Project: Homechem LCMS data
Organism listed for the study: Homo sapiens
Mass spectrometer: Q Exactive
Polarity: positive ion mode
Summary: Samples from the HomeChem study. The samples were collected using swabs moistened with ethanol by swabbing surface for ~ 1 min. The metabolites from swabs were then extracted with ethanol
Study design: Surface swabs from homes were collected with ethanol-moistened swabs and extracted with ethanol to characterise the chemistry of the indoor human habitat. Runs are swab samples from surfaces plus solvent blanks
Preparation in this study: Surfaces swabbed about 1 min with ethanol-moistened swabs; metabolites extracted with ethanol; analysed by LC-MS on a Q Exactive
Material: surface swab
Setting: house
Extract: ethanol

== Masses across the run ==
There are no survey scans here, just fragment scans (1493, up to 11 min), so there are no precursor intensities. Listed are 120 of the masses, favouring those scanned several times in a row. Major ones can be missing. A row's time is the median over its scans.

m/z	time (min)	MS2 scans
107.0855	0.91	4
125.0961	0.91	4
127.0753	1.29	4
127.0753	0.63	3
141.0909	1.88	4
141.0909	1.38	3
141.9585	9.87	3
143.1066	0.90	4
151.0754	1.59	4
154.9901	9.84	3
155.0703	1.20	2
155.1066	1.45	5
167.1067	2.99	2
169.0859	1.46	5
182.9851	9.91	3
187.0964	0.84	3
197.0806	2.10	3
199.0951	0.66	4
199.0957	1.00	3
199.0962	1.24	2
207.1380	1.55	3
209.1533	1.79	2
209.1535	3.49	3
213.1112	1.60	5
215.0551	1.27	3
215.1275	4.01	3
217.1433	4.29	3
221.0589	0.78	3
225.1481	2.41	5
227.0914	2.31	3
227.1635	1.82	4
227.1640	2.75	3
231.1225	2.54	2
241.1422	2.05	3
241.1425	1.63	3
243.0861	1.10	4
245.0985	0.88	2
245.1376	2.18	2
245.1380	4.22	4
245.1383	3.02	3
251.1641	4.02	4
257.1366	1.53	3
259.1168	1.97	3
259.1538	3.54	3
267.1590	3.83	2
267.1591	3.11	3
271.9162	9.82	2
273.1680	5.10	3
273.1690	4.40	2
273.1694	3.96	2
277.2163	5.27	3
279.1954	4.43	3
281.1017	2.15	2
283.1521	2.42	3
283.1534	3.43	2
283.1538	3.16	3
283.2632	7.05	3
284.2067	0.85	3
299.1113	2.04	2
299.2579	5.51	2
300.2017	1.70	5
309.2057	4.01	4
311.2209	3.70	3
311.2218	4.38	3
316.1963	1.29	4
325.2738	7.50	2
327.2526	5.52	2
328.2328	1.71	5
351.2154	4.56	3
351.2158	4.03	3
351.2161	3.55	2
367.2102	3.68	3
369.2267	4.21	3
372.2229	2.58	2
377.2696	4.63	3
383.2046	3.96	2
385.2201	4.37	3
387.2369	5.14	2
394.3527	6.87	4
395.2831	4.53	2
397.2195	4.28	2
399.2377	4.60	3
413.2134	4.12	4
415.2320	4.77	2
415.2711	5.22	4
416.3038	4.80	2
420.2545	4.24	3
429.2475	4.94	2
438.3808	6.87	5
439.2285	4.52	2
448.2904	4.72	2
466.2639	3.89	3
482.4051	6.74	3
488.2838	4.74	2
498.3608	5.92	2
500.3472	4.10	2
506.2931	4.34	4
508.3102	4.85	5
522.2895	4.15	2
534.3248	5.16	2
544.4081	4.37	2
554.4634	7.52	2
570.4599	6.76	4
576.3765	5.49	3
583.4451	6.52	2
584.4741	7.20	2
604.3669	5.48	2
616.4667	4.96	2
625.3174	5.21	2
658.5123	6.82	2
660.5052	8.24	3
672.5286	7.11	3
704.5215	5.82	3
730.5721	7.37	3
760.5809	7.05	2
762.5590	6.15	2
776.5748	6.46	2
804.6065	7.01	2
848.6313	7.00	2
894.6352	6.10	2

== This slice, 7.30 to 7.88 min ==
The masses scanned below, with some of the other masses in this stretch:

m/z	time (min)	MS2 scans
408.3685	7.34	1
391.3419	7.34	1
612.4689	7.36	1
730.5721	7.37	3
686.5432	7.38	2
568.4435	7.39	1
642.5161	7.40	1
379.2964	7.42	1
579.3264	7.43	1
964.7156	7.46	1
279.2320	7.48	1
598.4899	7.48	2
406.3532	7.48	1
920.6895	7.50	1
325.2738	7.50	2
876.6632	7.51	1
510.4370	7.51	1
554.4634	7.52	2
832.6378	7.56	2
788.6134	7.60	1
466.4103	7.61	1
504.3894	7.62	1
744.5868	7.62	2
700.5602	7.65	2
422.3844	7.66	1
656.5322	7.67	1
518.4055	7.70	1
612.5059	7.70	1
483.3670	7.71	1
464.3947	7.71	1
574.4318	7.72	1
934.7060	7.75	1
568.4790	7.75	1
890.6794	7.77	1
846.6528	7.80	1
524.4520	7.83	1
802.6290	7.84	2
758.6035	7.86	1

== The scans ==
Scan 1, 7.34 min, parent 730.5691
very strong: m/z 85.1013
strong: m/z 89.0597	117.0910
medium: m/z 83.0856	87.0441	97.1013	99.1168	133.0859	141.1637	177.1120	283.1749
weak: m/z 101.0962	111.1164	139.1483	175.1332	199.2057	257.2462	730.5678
C37H80NO12+; most likely C37H76O12 as [M+NH4]+. No structure assigned. A better scan would help confirm this. Confidence 0.77.
Possible structures for C37H76O12 [M+NH4]+ (probability):
  CCCCCCCCCCCCCCCOCCOCCOCCOCCOCCOCCOCCOCCOCCOCCOCCO (0.27)
  something else (0.73)
Peaks:
  83.0856 C6H11+
  85.1013 C6H13+
  87.0441 C4H7O2+
  89.0597 C4H9O2+
  97.1013 C7H13+
  99.1168 C7H15+
  101.0962 C6H13O+
  117.0910 C6H13O2+
  133.0859 C6H13O3+
  141.1637 C10H21+
  177.1120 C8H17O4+
  283.1749 C12H27O7+
  730.5678 C37H80NO12+ precursor

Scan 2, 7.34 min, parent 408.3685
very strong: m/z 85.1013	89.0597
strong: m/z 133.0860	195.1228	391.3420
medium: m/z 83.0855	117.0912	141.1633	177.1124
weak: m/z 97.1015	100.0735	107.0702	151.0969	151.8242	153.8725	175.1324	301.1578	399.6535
C22H50NO5+; most likely C22H46O5 as [M+NH4]+. No structure assigned. Confidence 0.97.
Possible structures for C22H46O5 [M+NH4]+ (probability):
  CCCCCCCCCCOCC(C)OCC(C)OCC(C)OCC(C)O (0.25)
  2-[2-[2-(2-tetradecoxyethoxy)ethoxy]ethoxy]ethanol, CCCCCCCCCCCCCCOCCOCCOCCOCCO (0.14)
  1-[2-[2-[2-(2-butoxyethoxy)ethoxy]ethoxy]ethoxy]decane, CCCCCCCCCCOCCOCCOCCOCCOCCCC (0.10)
  something else (0.51)
Peaks:
  83.0855 C6H11+
  85.1013 C6H13+
  97.1015 C7H13+
  107.0702 C4H11O3+
  117.0912 C6H13O2+
  141.1633 C10H21+
  151.0969 C6H15O4+
  195.1228 C8H19O5+
  391.3420 C22H47O5+ (NH3 lost)

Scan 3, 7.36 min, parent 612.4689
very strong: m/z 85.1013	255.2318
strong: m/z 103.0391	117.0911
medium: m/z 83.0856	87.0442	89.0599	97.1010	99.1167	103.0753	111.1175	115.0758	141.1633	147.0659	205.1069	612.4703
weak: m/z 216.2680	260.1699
C31H66NO10+; most likely C31H62O10 as [M+NH4]+. No structure assigned. A better scan would help confirm this. Confidence 0.74.
Possible structures for C31H62O10 [M+NH4]+ (probability):
  CCCCCCCCCCCCCOCCOCCOCCOCCOCCOCCOCCOCCC(=O)OC (0.07)
  CCCCCCCCCCCCCCCOCCOCCOCCOCCOCCOCCOCCOCC(=O)O (0.03)
  something else (0.90)
Peaks:
  83.0856 C6H11+
  85.1013 C6H13+
  87.0442 C4H7O2+
  89.0599 C4H9O2+
  97.1010 C7H13+
  99.1167 C7H15+
  103.0391 C4H7O3+
  103.0753 C5H11O2+
  111.1175 C8H15+
  115.0758 C6H11O2+
  117.0911 C6H13O2+
  141.1633 C10H21+
  147.0659 C6H11O4+
  205.1069 C9H17O5+
  255.2318 C16H31O2+
  612.4703 C31H66NO10+ precursor

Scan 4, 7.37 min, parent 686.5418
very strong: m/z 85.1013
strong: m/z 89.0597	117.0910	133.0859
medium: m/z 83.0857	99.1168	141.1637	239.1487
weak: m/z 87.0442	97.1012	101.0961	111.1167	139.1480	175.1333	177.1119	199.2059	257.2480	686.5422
Tentatively CCCCCCCCCCCCCCCOCCOCCOCCOCCOCCOCCOCCOCCOCCOCCO or a related isomer (C35H72O11, [M+NH4]+). Confidence 0.52.
Peaks:
  83.0857 C6H11+
  85.1013 C6H13+
  87.0442 C4H7O2+
  89.0597 C4H9O2+
  97.1012 C7H13+
  99.1168 C7H15+
  101.0961 C6H13O+
  111.1167 C8H15+
  117.0910 C6H13O2+
  133.0859 C6H13O3+
  141.1637 C10H21+
  199.2059 C13H27O+
  239.1487 C10H23O6+
  257.2480 C16H33O2+
  686.5422 C35H76NO11+ precursor

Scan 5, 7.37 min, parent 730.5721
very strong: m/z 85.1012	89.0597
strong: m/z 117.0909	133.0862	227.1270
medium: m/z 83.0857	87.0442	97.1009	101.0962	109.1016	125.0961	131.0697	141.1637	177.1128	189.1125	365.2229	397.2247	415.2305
Low-mass fragments fit 141.1637 C10H21+, 133.0862 C6H13O3+, 125.0961 C8H13O+, 117.0909 C6H13O2+, 109.1016 C8H13+, 101.0962 C6H13O+, 97.1009 C7H13+, 89.0597 C4H9O2+, 87.0442 C4H7O2+, 85.1012 C6H13+, 83.0857 C6H11+. No confident formula. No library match.

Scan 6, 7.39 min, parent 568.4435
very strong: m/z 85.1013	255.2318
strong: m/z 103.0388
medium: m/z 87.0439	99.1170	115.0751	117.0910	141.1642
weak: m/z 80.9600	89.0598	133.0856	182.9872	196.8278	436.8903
Best ion formula, uncertain: C29H62NO9+. A better scan would help confirm this. Confidence 0.73.
Possible structures for C29H58O9 [M+NH4]+ (probability):
  CCCCCCCCCCCCCCCOCCOCCOCCOCCOCCOCCOCC(=O)O (0.42)
  something else (0.58)
Peaks:
  85.1013 C6H13+
  87.0439 C4H7O2+
  89.0598 C4H9O2+
  99.1170 C7H15+
  103.0388 C4H7O3+
  115.0751 C6H11O2+
  117.0910 C6H13O2+
  133.0856 C6H13O3+
  141.1642 C10H21+
  255.2318 C16H31O2+

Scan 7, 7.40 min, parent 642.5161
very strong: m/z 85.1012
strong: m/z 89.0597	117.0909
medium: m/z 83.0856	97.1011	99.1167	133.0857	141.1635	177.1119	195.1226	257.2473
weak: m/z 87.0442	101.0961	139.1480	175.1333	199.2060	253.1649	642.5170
C33H72NO10+; most likely C33H68O10 as [M+NH4]+. No structure assigned. Confidence 0.80. Class: Organooxygen compounds.
Possible structures for C33H68O10 [M+NH4]+ (probability):
  CCCCCCCCCCOCC(C)OCC(C)OCC(C)OCC(C)OCC(C)OCCOCCOCCOCCO (in silico) (0.19)
  something else (0.81)
Peaks:
  83.0856 C6H11+
  85.1012 C6H13+
  87.0442 C4H7O2+
  89.0597 C4H9O2+
  97.1011 C7H13+
  99.1167 C7H15+
  101.0961 C6H13O+
  117.0909 C6H13O2+
  133.0857 C6H13O3+
  141.1635 C10H21+
  177.1119 C8H17O4+
  195.1226 C8H19O5+
  199.2060 C13H27O+
  257.2473 C16H33O2+
  642.5170 C33H72NO10+ precursor

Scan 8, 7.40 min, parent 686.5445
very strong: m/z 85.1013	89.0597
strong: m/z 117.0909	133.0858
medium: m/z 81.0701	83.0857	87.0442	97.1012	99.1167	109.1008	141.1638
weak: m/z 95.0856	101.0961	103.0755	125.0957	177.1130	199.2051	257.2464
Tentatively CCCCCCCCCCCCCCCOCCOCCOCCOCCOCCOCCOCCOCCOCCOCCO or a related isomer (C35H72O11, [M+NH4]+). Confidence 0.52.
Peaks:
  81.0701 C6H9+
  83.0857 C6H11+
  85.1013 C6H13+
  87.0442 C4H7O2+
  89.0597 C4H9O2+
  95.0856 C7H11+
  97.1012 C7H13+
  99.1167 C7H15+
  101.0961 C6H13O+
  103.0755 C5H11O2+
  109.1008 C8H13+
  117.0909 C6H13O2+
  125.0957 C8H13O+
  133.0858 C6H13O3+
  141.1638 C10H21+
  177.1130 C8H17O4+
  199.2051 C13H27O+
  257.2464 C16H33O2+

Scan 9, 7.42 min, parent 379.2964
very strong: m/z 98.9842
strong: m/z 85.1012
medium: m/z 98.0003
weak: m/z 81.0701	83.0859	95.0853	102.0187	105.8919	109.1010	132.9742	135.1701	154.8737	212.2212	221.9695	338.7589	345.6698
Best ion formula, uncertain: C20H44O4P+. A better scan would help confirm this. Confidence 0.83.
Possible structures for C20H43O4P [M+H]+ (probability):
  didecyl hydrogen phosphate, CCCCCCCCCCOP(=O)(O)OCCCCCCCCCC (0.11)
  icosyl dihydrogen phosphate, CCCCCCCCCCCCCCCCCCCCOP(=O)(O)O (0.04)
  bis(3,7-dimethyloctyl) hydrogen phosphate, CC(C)CCCC(C)CCOP(=O)(O)OCCC(C)CCCC(C)C (0.04)
  butan-2-yl hexadecyl hydrogen phosphate, CCCCCCCCCCCCCCCCOP(=O)(O)OC(C)CC (0.03)
  tert-butyl hexadecyl hydrogen phosphate, CCCCCCCCCCCCCCCCOP(=O)(O)OC(C)(C)C (0.03)
  something else (0.75)
Peaks:
  85.1012 C6H13+
  95.0853 C7H11+
  98.9842 H4O4P+

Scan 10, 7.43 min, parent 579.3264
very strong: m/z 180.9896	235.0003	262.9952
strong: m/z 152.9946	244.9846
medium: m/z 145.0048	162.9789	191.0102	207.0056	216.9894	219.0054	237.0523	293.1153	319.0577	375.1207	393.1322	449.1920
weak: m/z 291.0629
Best ion formula, uncertain: C28H52O10P+. Confidence 0.67.
Peaks:
  145.0048 C5H6O3P+
  152.9946 C3H6O5P+
  162.9789 C4H4O5P+
  180.9896 C4H6O6P+
  191.0102 C6H8O5P+
  207.0056 C6H8O6P+
  216.9894 C7H6O6P+
  219.0054 C7H8O6P+
  235.0003 C7H8O7P+
  237.0523 C8H14O6P+
  244.9846 C8H6O7P+
  262.9952 C8H8O8P+
  291.0629 C11H16O7P+
  293.1153 C12H22O6P+
  393.1322 C16H26O9P+
  449.1920 C20H34O9P+

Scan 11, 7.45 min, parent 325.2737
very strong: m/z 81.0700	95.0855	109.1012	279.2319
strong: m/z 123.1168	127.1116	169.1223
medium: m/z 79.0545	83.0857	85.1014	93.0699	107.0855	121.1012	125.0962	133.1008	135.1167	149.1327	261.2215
C20H37O3+; most likely C20H36O3 as [M+H]+. No structure assigned. Confidence 0.88.
Peaks:
  79.0545 C6H7+
  81.0700 C6H9+
  83.0857 C6H11+
  85.1014 C6H13+
  93.0699 C7H9+
  95.0855 C7H11+
  107.0855 C8H11+
  109.1012 C8H13+
  121.1012 C9H13+
  123.1168 C9H15+
  125.0962 C8H13O+
  127.1116 C8H15O+
  133.1008 C10H13+
  135.1167 C10H15+
  149.1327 C11H17+
  169.1223 C10H17O2+
  261.2215 C18H29O+
  279.2319 C18H31O2+ (C2H6O lost)

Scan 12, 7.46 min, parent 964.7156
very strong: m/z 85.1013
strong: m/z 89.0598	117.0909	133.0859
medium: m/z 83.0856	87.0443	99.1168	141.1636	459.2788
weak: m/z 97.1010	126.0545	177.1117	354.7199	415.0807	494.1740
C48H102NO17+; most likely C48H98O17 as [M+NH4]+. No structure assigned. Confidence 0.80.
Possible structures for C48H98O17 [M+NH4]+ (probability):
  CCCCCCCCCCOCC(C)OCC(C)OCC(C)OCC(C)OCC(C)OCC(C)OCCOCCOCCOCCOCCOCCOCCOCCOCCOCCO (in silico) (0.19)
  something else (0.81)
Peaks:
  83.0856 C6H11+
  85.1013 C6H13+
  87.0443 C4H7O2+
  89.0598 C4H9O2+
  97.1010 C7H13+
  99.1168 C7H15+
  117.0909 C6H13O2+
  133.0859 C6H13O3+
  141.1636 C10H21+
  177.1117 C8H17O4+
  459.2788 C20H43O11+

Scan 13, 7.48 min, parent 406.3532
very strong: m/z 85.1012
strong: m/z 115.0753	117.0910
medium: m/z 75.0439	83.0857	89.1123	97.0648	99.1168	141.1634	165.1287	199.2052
C22H48NO5+; most likely C22H44O5 as [M+NH4]+. No structure assigned. Confidence 0.79.
Peaks:
  75.0439 C3H7O2+
  83.0857 C6H11+
  85.1012 C6H13+
  97.0648 C6H9O+
  99.1168 C7H15+
  115.0753 C6H11O2+
  117.0910 C6H13O2+
  141.1634 C10H21+
  199.2052 C13H27O+

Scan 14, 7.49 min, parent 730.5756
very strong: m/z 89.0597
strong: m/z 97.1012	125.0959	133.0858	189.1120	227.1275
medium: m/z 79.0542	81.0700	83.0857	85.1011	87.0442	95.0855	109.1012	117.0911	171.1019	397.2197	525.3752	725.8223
Low-mass fragments fit 171.1019 C9H15O3+, 133.0858 C6H13O3+, 125.0959 C8H13O+, 117.0911 C6H13O2+, 109.1012 C8H13+, 97.1012 C7H13+, 95.0855 C7H11+, 89.0597 C4H9O2+, 87.0442 C4H7O2+, 85.1011 C6H13+, 83.0857 C6H11+, 81.0700 C6H9+, 79.0542 C6H7+. No confident formula. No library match.

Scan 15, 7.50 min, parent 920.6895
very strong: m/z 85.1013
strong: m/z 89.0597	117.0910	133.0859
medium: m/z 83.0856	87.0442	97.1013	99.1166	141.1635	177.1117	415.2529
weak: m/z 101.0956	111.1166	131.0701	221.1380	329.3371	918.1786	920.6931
Best ion formula, uncertain: C46H98NO16+. Confidence 0.57.
Possible structures for C46H94O16 [M+NH4]+ (probability):
  CCCCCCCCCCOCC(C)OCC(C)OCC(C)OCC(C)OCC(C)OCC(C)OCCOCCOCCOCCOCCOCCOCCOCCOCCO (in silico) (0.16)
  something else (0.84)
Peaks:
  83.0856 C6H11+
  85.1013 C6H13+
  87.0442 C4H7O2+
  89.0597 C4H9O2+
  97.1013 C7H13+
  99.1166 C7H15+
  101.0956 C6H13O+
  111.1166 C8H15+
  117.0910 C6H13O2+
  133.0859 C6H13O3+
  141.1635 C10H21+
  177.1117 C8H17O4+
  415.2529 C18H39O10+
  920.6931 C46H98NO16+ precursor

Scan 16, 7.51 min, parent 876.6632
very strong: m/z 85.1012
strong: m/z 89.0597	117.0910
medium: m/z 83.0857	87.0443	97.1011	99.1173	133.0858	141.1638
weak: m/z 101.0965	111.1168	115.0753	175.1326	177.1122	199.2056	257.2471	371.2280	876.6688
C44H94NO15+; most likely C44H90O15 as [M+NH4]+. No structure assigned. Confidence 0.74.
Possible structures for C44H90O15 [M+NH4]+ (probability):
  CCCCCCCCCCOCC(C)OCC(C)OCC(C)OCC(C)OCC(C)OCC(C)OCCOCCOCCOCCOCCOCCOCCOCCO (in silico) (0.19)
  something else (0.81)
Peaks:
  83.0857 C6H11+
  85.1012 C6H13+
  87.0443 C4H7O2+
  89.0597 C4H9O2+
  97.1011 C7H13+
  99.1173 C7H15+
  117.0910 C6H13O2+
  133.0858 C6H13O3+
  141.1638 C10H21+
  876.6688 C44H94NO15+ precursor

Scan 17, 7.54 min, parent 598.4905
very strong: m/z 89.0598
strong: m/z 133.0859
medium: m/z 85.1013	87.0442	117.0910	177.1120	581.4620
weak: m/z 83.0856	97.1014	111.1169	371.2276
Tentatively CCCCCCCCCCCCCCCOCCOCCOCCOCCOCCOCCOCCOCCO or a related isomer (C31H64O9, [M+NH4]+). Confidence 0.68.
Peaks:
  85.1013 C6H13+
  87.0442 C4H7O2+
  97.1014 C7H13+
  117.0910 C6H13O2+
  581.4620 C31H65O9+ (NH3 lost)

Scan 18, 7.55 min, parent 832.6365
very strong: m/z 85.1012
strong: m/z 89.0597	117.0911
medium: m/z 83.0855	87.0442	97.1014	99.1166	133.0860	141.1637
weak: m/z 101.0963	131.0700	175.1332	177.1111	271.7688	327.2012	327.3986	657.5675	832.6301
Tentatively CCCCCCCCCCCCCCCCOCCOCCOCCOCCOCCOCCOCCOCCOCCOCCOCCOCCOCCO or a related isomer (C42H86O14, [M+NH4]+). A better scan would help confirm this. Confidence 0.51.
Peaks:
  83.0855 C6H11+
  85.1012 C6H13+
  87.0442 C4H7O2+
  89.0597 C4H9O2+
  97.1014 C7H13+
  99.1166 C7H15+
  101.0963 C6H13O+
  117.0911 C6H13O2+
  133.0860 C6H13O3+
  141.1637 C10H21+
  175.1332 C9H19O3+
  832.6301 C42H90NO14+ precursor

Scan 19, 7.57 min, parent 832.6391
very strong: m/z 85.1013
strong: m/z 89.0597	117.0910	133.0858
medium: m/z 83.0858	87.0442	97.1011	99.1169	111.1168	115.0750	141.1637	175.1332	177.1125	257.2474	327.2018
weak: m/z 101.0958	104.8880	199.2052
Tentatively CCCCCCCCCCCCCCCCOCCOCCOCCOCCOCCOCCOCCOCCOCCOCCOCCOCCOCCO or a related isomer (C42H86O14, [M+NH4]+). Confidence 0.51. Class: Organooxygen compounds.
Peaks:
  83.0858 C6H11+
  85.1013 C6H13+
  87.0442 C4H7O2+
  89.0597 C4H9O2+
  97.1011 C7H13+
  99.1169 C7H15+
  101.0958 C6H13O+
  111.1168 C8H15+
  115.0750 C6H11O2+
  117.0910 C6H13O2+
  133.0858 C6H13O3+
  141.1637 C10H21+
  175.1332 C9H19O3+
  177.1125 C8H17O4+
  199.2052 C13H27O+
  257.2474 C16H33O2+
  327.2018 C14H31O8+

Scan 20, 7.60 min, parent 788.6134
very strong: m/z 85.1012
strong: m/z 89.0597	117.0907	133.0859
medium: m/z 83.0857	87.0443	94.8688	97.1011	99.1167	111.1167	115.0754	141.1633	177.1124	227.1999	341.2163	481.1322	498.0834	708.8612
C40H86NO13+; most likely C40H82O13 as [M+NH4]+. No structure assigned. Confidence 0.73.
Possible structures for C40H82O13 [M+NH4]+ (probability):
  CCCCCCCCCCOCC(C)OCC(C)OCC(C)OCC(C)OCC(C)OCC(C)OCCOCCOCCOCCOCCOCCO (in silico) (0.22)
  something else (0.78)
Peaks:
  83.0857 C6H11+
  85.1012 C6H13+
  87.0443 C4H7O2+
  89.0597 C4H9O2+
  97.1011 C7H13+
  99.1167 C7H15+
  111.1167 C8H15+
  115.0754 C6H11O2+
  117.0907 C6H13O2+
  133.0859 C6H13O3+
  141.1633 C10H21+
  177.1124 C8H17O4+
  227.1999 C14H27O2+
  341.2163 C15H33O8+

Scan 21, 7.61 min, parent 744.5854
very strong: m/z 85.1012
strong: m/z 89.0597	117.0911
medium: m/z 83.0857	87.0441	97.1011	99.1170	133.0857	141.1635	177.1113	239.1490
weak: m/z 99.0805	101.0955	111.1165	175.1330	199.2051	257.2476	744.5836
Best ion formula, uncertain: C38H82NO12+. Confidence 0.59.
Possible structures for C38H78O12 [M+NH4]+ (probability):
  CCCCCCCCCCOCC(C)OCC(C)OCC(C)OCC(C)OCC(C)OCC(C)OCCOCCOCCOCCOCCO (in silico) (0.18)
  something else (0.82)
Peaks:
  83.0857 C6H11+
  85.1012 C6H13+
  87.0441 C4H7O2+
  89.0597 C4H9O2+
  97.1011 C7H13+
  99.1170 C7H15+
  101.0955 C6H13O+
  117.0911 C6H13O2+
  133.0857 C6H13O3+
  141.1635 C10H21+
  177.1113 C8H17O4+
  199.2051 C13H27O+
  239.1490 C10H23O6+
  257.2476 C16H33O2+
  744.5836 C38H82NO12+ precursor

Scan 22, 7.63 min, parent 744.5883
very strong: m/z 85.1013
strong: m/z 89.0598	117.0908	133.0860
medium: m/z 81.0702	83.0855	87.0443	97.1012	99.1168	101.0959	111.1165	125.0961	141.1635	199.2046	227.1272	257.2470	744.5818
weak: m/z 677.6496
Low-mass fragments fit 141.1635 C10H21+, 133.0860 C6H13O3+, 125.0961 C8H13O+, 117.0908 C6H13O2+, 111.1165 C8H15+, 101.0959 C6H13O+, 99.1168 C7H15+, 97.1012 C7H13+, 89.0598 C4H9O2+, 87.0443 C4H7O2+, 85.1013 C6H13+, 83.0855 C6H11+, 81.0702 C6H9+. No confident formula. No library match.

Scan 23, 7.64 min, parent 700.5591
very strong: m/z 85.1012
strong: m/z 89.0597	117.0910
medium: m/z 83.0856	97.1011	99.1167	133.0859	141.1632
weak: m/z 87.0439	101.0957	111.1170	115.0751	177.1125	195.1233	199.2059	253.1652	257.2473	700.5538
C36H78NO11+; most likely C36H74O11 as [M+NH4]+. No structure assigned. Confidence 0.74.
Possible structures for C36H74O11 [M+NH4]+ (probability):
  CCCCCCCCCCOCC(C)OCC(C)OCC(C)OCC(C)OCC(C)OCC(C)OCCOCCOCCOCCO (in silico) (0.19)
  something else (0.81)
Peaks:
  83.0856 C6H11+
  85.1012 C6H13+
  89.0597 C4H9O2+
  97.1011 C7H13+
  99.1167 C7H15+
  117.0910 C6H13O2+
  133.0859 C6H13O3+
  141.1632 C10H21+
  199.2059 C13H27O+
  700.5538 C36H78NO11+ precursor

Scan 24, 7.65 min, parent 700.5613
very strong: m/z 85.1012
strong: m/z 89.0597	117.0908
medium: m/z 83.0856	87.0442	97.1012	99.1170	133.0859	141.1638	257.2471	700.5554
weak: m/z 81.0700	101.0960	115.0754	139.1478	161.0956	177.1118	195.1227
Low-mass fragments fit 141.1638 C10H21+, 133.0859 C6H13O3+, 117.0908 C6H13O2+, 99.1170 C7H15+, 97.1012 C7H13+, 89.0597 C4H9O2+, 87.0442 C4H7O2+, 85.1012 C6H13+, 83.0856 C6H11+. Candidate ion formulas, none certain: C40H79NO6P+, score 0.25; C42H74N3O5+, score 0.09. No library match.

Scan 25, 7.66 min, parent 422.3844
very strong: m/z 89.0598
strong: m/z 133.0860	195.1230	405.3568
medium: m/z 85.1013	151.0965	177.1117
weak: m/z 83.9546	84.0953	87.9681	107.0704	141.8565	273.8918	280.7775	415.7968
Tentatively 2-[2-[2-(2-pentadecoxyethoxy)ethoxy]ethoxy]ethanol, CCCCCCCCCCCCCCCOCCOCCOCCOCCO or a related isomer (C23H48O5, [M+NH4]+). Confidence 0.50. Class: Organooxygen compounds.
Peaks:
  85.1013 C6H13+
  151.0965 C6H15O4+
  195.1230 C8H19O5+
  405.3568 C23H49O5+ (NH3 lost)

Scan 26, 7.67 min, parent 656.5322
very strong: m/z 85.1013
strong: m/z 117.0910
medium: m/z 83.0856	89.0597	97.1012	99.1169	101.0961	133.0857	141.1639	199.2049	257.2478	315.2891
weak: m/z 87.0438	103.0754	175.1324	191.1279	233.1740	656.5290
C34H74NO10+; most likely C34H70O10 as [M+NH4]+. No structure assigned. Confidence 0.90.
Possible structures for C34H70O10 [M+NH4]+ (probability):
  CCCCCCCCCCOCC(C)OCC(C)OCC(C)OCC(C)OCC(C)OCC(C)OCCOCCOCCO (in silico) (0.21)
  something else (0.79)
Peaks:
  83.0856 C6H11+
  85.1013 C6H13+
  97.1012 C7H13+
  99.1169 C7H15+
  101.0961 C6H13O+
  103.0754 C5H11O2+
  117.0910 C6H13O2+
  141.1639 C10H21+
  175.1324 C9H19O3+
  199.2049 C13H27O+
  233.1740 C12H25O4+
  257.2478 C16H33O2+
  315.2891 C19H39O3+
  656.5290 C34H74NO10+ precursor

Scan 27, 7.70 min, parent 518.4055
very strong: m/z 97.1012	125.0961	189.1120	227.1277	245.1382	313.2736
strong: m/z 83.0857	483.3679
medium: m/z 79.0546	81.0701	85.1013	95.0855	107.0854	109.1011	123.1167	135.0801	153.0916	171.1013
Best ion formula, uncertain: C28H56NO7+.
Peaks:
  79.0546 C6H7+
  81.0701 C6H9+
  83.0857 C6H11+
  85.1013 C6H13+
  95.0855 C7H11+
  97.1012 C7H13+
  107.0854 C8H11+
  109.1011 C8H13+
  123.1167 C9H15+
  125.0961 C8H13O+
  135.0801 C9H11O+
  153.0916 C9H13O2+
  171.1013 C9H15O3+
  189.1120 C9H17O4+
  227.1277 C12H19O4+
  245.1382 C12H21O5+
  313.2736 C19H37O3+
  483.3679 C28H51O6+ (H2O + NH3 lost)

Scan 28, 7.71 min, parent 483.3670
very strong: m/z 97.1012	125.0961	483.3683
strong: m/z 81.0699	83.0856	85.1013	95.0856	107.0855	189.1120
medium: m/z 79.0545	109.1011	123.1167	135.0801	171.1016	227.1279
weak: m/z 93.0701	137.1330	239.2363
Candidate ion formulas, none certain: C28H51O6+, score 0.88. The first would be C28H50O6 as [M+H]+. If C28H51O6+: peaks explained: 239.2363 C16H31O+, 227.1279 C12H19O4+, 189.1120 C9H17O4+, 171.1016 C9H15O3+, 137.1330 C10H17+, 135.0801 C9H11O+, 125.0961 C8H13O+, 123.1167 C9H15+, 109.1011 C8H13+, 107.0855 C8H11+, 97.1012 C7H13+, 95.0856 C7H11+, 93.0701 C7H9+, 85.1013 C6H13+, 83.0856 C6H11+, 81.0699 C6H9+, 79.0545 C6H7+. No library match.

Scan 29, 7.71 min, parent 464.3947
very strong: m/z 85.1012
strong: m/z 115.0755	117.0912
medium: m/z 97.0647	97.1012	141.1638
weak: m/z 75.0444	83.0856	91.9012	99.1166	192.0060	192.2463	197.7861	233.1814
Candidate ion formulas, none certain: C25H54NO6+, score 0.87. If C25H54NO6+: peaks explained: 141.1638 C10H21+, 117.0912 C6H13O2+, 115.0755 C6H11O2+, 99.1166 C7H15+, 97.1012 C7H13+, 97.0647 C6H9O+, 85.1012 C6H13+, 83.0856 C6H11+, 75.0444 C3H7O2+. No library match.

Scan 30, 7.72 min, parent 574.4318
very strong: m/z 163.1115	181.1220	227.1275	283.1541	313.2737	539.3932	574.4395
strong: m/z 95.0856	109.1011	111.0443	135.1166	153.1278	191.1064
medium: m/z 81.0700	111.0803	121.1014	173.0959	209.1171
Losses from the precursor: H2O + NH3 to 539.3932. Candidate ion formulas, none certain: C31H60NO8+, score 0.77. If C31H60NO8+: fragments: 539.3932 C31H55O7+, 313.2737 C19H37O3+, 283.1541 C15H23O5+, 227.1275 C12H19O4+, 209.1171 C12H17O3+, 191.1064 C12H15O2+, 181.1220 C11H17O2+, 173.0959 C12H13O+, 163.1115 C11H15O+, 153.1278 C10H17O+, 135.1166 C10H15+, 121.1014 C9H13+, 111.0803 C7H11O+, 111.0443 C6H7O2+, 109.1011 C8H13+, 95.0856 C7H11+, 81.0700 C6H9+. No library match.

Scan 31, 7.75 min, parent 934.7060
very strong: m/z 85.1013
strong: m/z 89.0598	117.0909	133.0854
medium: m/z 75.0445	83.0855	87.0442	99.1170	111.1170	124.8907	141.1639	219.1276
Best ion formula, uncertain: C47H100NO16+. Confidence 0.58.
Possible structures for C47H96O16 [M+NH4]+ (probability):
  CCCCCCCCCCOCC(C)OCC(C)OCC(C)OCC(C)OCC(C)OCC(C)OCC(C)OCCOCCOCCOCCOCCOCCOCCOCCO (in silico) (0.15)
  something else (0.85)
Peaks:
  75.0445 C3H7O2+
  83.0855 C6H11+
  85.1013 C6H13+
  87.0442 C4H7O2+
  89.0598 C4H9O2+
  99.1170 C7H15+
  111.1170 C8H15+
  117.0909 C6H13O2+
  133.0854 C6H13O3+
  141.1639 C10H21+

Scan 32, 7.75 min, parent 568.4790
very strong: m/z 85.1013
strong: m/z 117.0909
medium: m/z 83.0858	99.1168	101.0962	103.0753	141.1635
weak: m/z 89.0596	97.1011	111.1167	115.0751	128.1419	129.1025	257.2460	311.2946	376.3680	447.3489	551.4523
Tentatively CCCCCCCCCCCCOCC(C)OCC(C)OCC(C)OCC(C)OCCOCCOCCO or a related isomer (C30H62O8, [M+NH4]+). Confidence 0.51. Class: Organooxygen compounds.
Peaks:
  83.0858 C6H11+
  85.1013 C6H13+
  97.1011 C7H13+
  99.1168 C7H15+
  101.0962 C6H13O+
  103.0753 C5H11O2+
  117.0909 C6H13O2+
  141.1635 C10H21+

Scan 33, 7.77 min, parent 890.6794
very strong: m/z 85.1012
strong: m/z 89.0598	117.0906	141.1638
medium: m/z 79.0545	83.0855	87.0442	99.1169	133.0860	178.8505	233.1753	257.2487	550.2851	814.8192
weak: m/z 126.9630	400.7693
Best ion formula, uncertain: C45H96NO15+. Confidence 0.61.
Possible structures for C45H92O15 [M+NH4]+ (probability):
  CCCCCCCCCCOCC(C)OCC(C)OCC(C)OCC(C)OCC(C)OCC(C)OCC(C)OCCOCCOCCOCCOCCOCCOCCO (in silico) (0.19)
  something else (0.81)
Peaks:
  79.0545 C6H7+
  83.0855 C6H11+
  85.1012 C6H13+
  87.0442 C4H7O2+
  89.0598 C4H9O2+
  99.1169 C7H15+
  117.0906 C6H13O2+
  133.0860 C6H13O3+
  141.1638 C10H21+
  233.1753 C12H25O4+

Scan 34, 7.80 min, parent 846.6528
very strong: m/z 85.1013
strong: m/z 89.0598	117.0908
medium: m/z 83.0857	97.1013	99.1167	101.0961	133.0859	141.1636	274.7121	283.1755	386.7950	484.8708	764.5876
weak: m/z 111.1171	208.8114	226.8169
Best ion formula, uncertain: C43H92NO14+. Confidence 0.70.
Possible structures for C43H88O14 [M+NH4]+ (probability):
  CCCCCCCCCCOCC(C)OCC(C)OCC(C)OCC(C)OCC(C)OCC(C)OCC(C)OCCOCCOCCOCCOCCOCCO (in silico) (0.16)
  something else (0.84)
Peaks:
  83.0857 C6H11+
  85.1013 C6H13+
  89.0598 C4H9O2+
  97.1013 C7H13+
  99.1167 C7H15+
  101.0961 C6H13O+
  111.1171 C8H15+
  117.0908 C6H13O2+
  133.0859 C6H13O3+
  141.1636 C10H21+
  283.1755 C12H27O7+
  764.5876 C41H82NO11+

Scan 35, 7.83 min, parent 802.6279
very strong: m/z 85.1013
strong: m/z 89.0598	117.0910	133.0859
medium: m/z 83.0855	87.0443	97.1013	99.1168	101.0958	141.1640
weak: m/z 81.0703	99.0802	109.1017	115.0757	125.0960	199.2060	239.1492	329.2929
C41H88NO13+; most likely C41H84O13 as [M+NH4]+. No structure assigned. Confidence 0.88.
Possible structures for C41H84O13 [M+NH4]+ (probability):
  CCCCCCCCCCOCC(C)OCC(C)OCC(C)OCC(C)OCC(C)OCC(C)OCC(C)OCCOCCOCCOCCOCCO (in silico) (0.19)
  something else (0.81)
Peaks:
  83.0855 C6H11+
  85.1013 C6H13+
  87.0443 C4H7O2+
  89.0598 C4H9O2+
  97.1013 C7H13+
  99.1168 C7H15+
  101.0958 C6H13O+
  115.0757 C6H11O2+
  117.0910 C6H13O2+
  125.0960 C8H13O+
  133.0859 C6H13O3+
  141.1640 C10H21+
  199.2060 C13H27O+
  239.1492 C10H23O6+

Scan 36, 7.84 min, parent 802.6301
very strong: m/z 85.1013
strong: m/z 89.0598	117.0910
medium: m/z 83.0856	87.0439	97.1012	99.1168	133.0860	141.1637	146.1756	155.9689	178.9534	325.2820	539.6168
Low-mass fragments fit 141.1637 C10H21+, 133.0860 C6H13O3+, 117.0910 C6H13O2+, 99.1168 C7H15+, 97.1012 C7H13+, 89.0598 C4H9O2+, 87.0439 C4H7O2+, 85.1013 C6H13+, 83.0856 C6H11+. No confident formula. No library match.

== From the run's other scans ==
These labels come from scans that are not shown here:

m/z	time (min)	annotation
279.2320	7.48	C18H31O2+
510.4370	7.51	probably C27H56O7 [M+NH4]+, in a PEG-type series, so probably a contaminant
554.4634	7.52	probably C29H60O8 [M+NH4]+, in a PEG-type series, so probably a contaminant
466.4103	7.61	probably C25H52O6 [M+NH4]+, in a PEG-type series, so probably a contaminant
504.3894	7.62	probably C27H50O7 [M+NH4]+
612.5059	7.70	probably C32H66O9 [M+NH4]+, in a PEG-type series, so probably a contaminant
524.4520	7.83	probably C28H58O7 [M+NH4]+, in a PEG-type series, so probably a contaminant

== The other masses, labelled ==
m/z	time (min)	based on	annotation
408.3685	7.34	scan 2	probably C22H46O5 [M+NH4]+, in a PEG-type series, so probably a contaminant
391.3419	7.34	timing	probably [M+H]+ of the molecule that gives 408.3685 (C22H46O5), in a PEG-type series, so probably a contaminant
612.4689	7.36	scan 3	probably C31H62O10 [M+NH4]+
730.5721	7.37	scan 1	probably C37H76O12 [M+NH4]+, in a PEG-type series, so probably a contaminant
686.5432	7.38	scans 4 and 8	tentatively CCCCCCCCCCCCCCCOCCOCCOCCOCCOCCOCCOCCOCCOCCOCCO or an isomer, C35H72O11 [M+NH4]+, usually a lab contaminant
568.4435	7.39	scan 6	tentatively C29H62NO9+
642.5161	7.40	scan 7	probably C33H68O10 [M+NH4]+, in a PEG-type series, so probably a contaminant
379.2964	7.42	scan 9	tentatively C20H44O4P+
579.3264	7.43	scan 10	tentatively C28H52O10P+
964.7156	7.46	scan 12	probably C48H98O17 [M+NH4]+, in a PEG-type series, so probably a contaminant
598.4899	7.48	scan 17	tentatively CCCCCCCCCCCCCCCOCCOCCOCCOCCOCCOCCOCCOCCO or an isomer, C31H64O9 [M+NH4]+, usually a lab contaminant
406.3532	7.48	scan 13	probably C22H44O5 [M+NH4]+
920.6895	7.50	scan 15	tentatively C46H98NO16+, in a PEG-type series, so probably a contaminant
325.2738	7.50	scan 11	probably C20H36O3 [M+H]+
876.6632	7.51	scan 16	probably C44H90O15 [M+NH4]+, in a PEG-type series, so probably a contaminant
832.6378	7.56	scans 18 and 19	tentatively CCCCCCCCCCCCCCCCOCCOCCOCCOCCOCCOCCOCCOCCOCCOCCOCCOCCOCCO or an isomer, C42H86O14 [M+NH4]+, usually a lab contaminant
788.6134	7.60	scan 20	probably C40H82O13 [M+NH4]+, in a PEG-type series, so probably a contaminant
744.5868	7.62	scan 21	tentatively C38H82NO12+, in a PEG-type series, so probably a contaminant
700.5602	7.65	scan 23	probably C36H74O11 [M+NH4]+, in a PEG-type series, so probably a contaminant
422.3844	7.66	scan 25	tentatively 2-[2-[2-(2-pentadecoxyethoxy)ethoxy]ethoxy]ethanol or an isomer, C23H48O5 [M+NH4]+, usually a lab contaminant
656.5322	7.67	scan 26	probably C34H70O10 [M+NH4]+, in a PEG-type series, so probably a contaminant
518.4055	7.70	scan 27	tentatively C28H56NO7+
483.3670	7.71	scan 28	unassigned
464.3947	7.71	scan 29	unassigned
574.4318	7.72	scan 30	unassigned
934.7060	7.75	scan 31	tentatively C47H100NO16+
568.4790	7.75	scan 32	tentatively CCCCCCCCCCCCOCC(C)OCC(C)OCC(C)OCC(C)OCCOCCOCCO or an isomer, C30H62O8 [M+NH4]+, usually a lab contaminant
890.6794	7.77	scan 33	tentatively C45H96NO15+
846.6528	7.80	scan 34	tentatively C43H92NO14+
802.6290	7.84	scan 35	probably C41H84O13 [M+NH4]+
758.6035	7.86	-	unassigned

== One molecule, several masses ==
- At 7.34 min, 2 masses probably come from one molecule, C22H46O5, in a PEG-type series, so probably a contaminant: 408.3685 [M+NH4]+ and 391.3419 [M+H]+.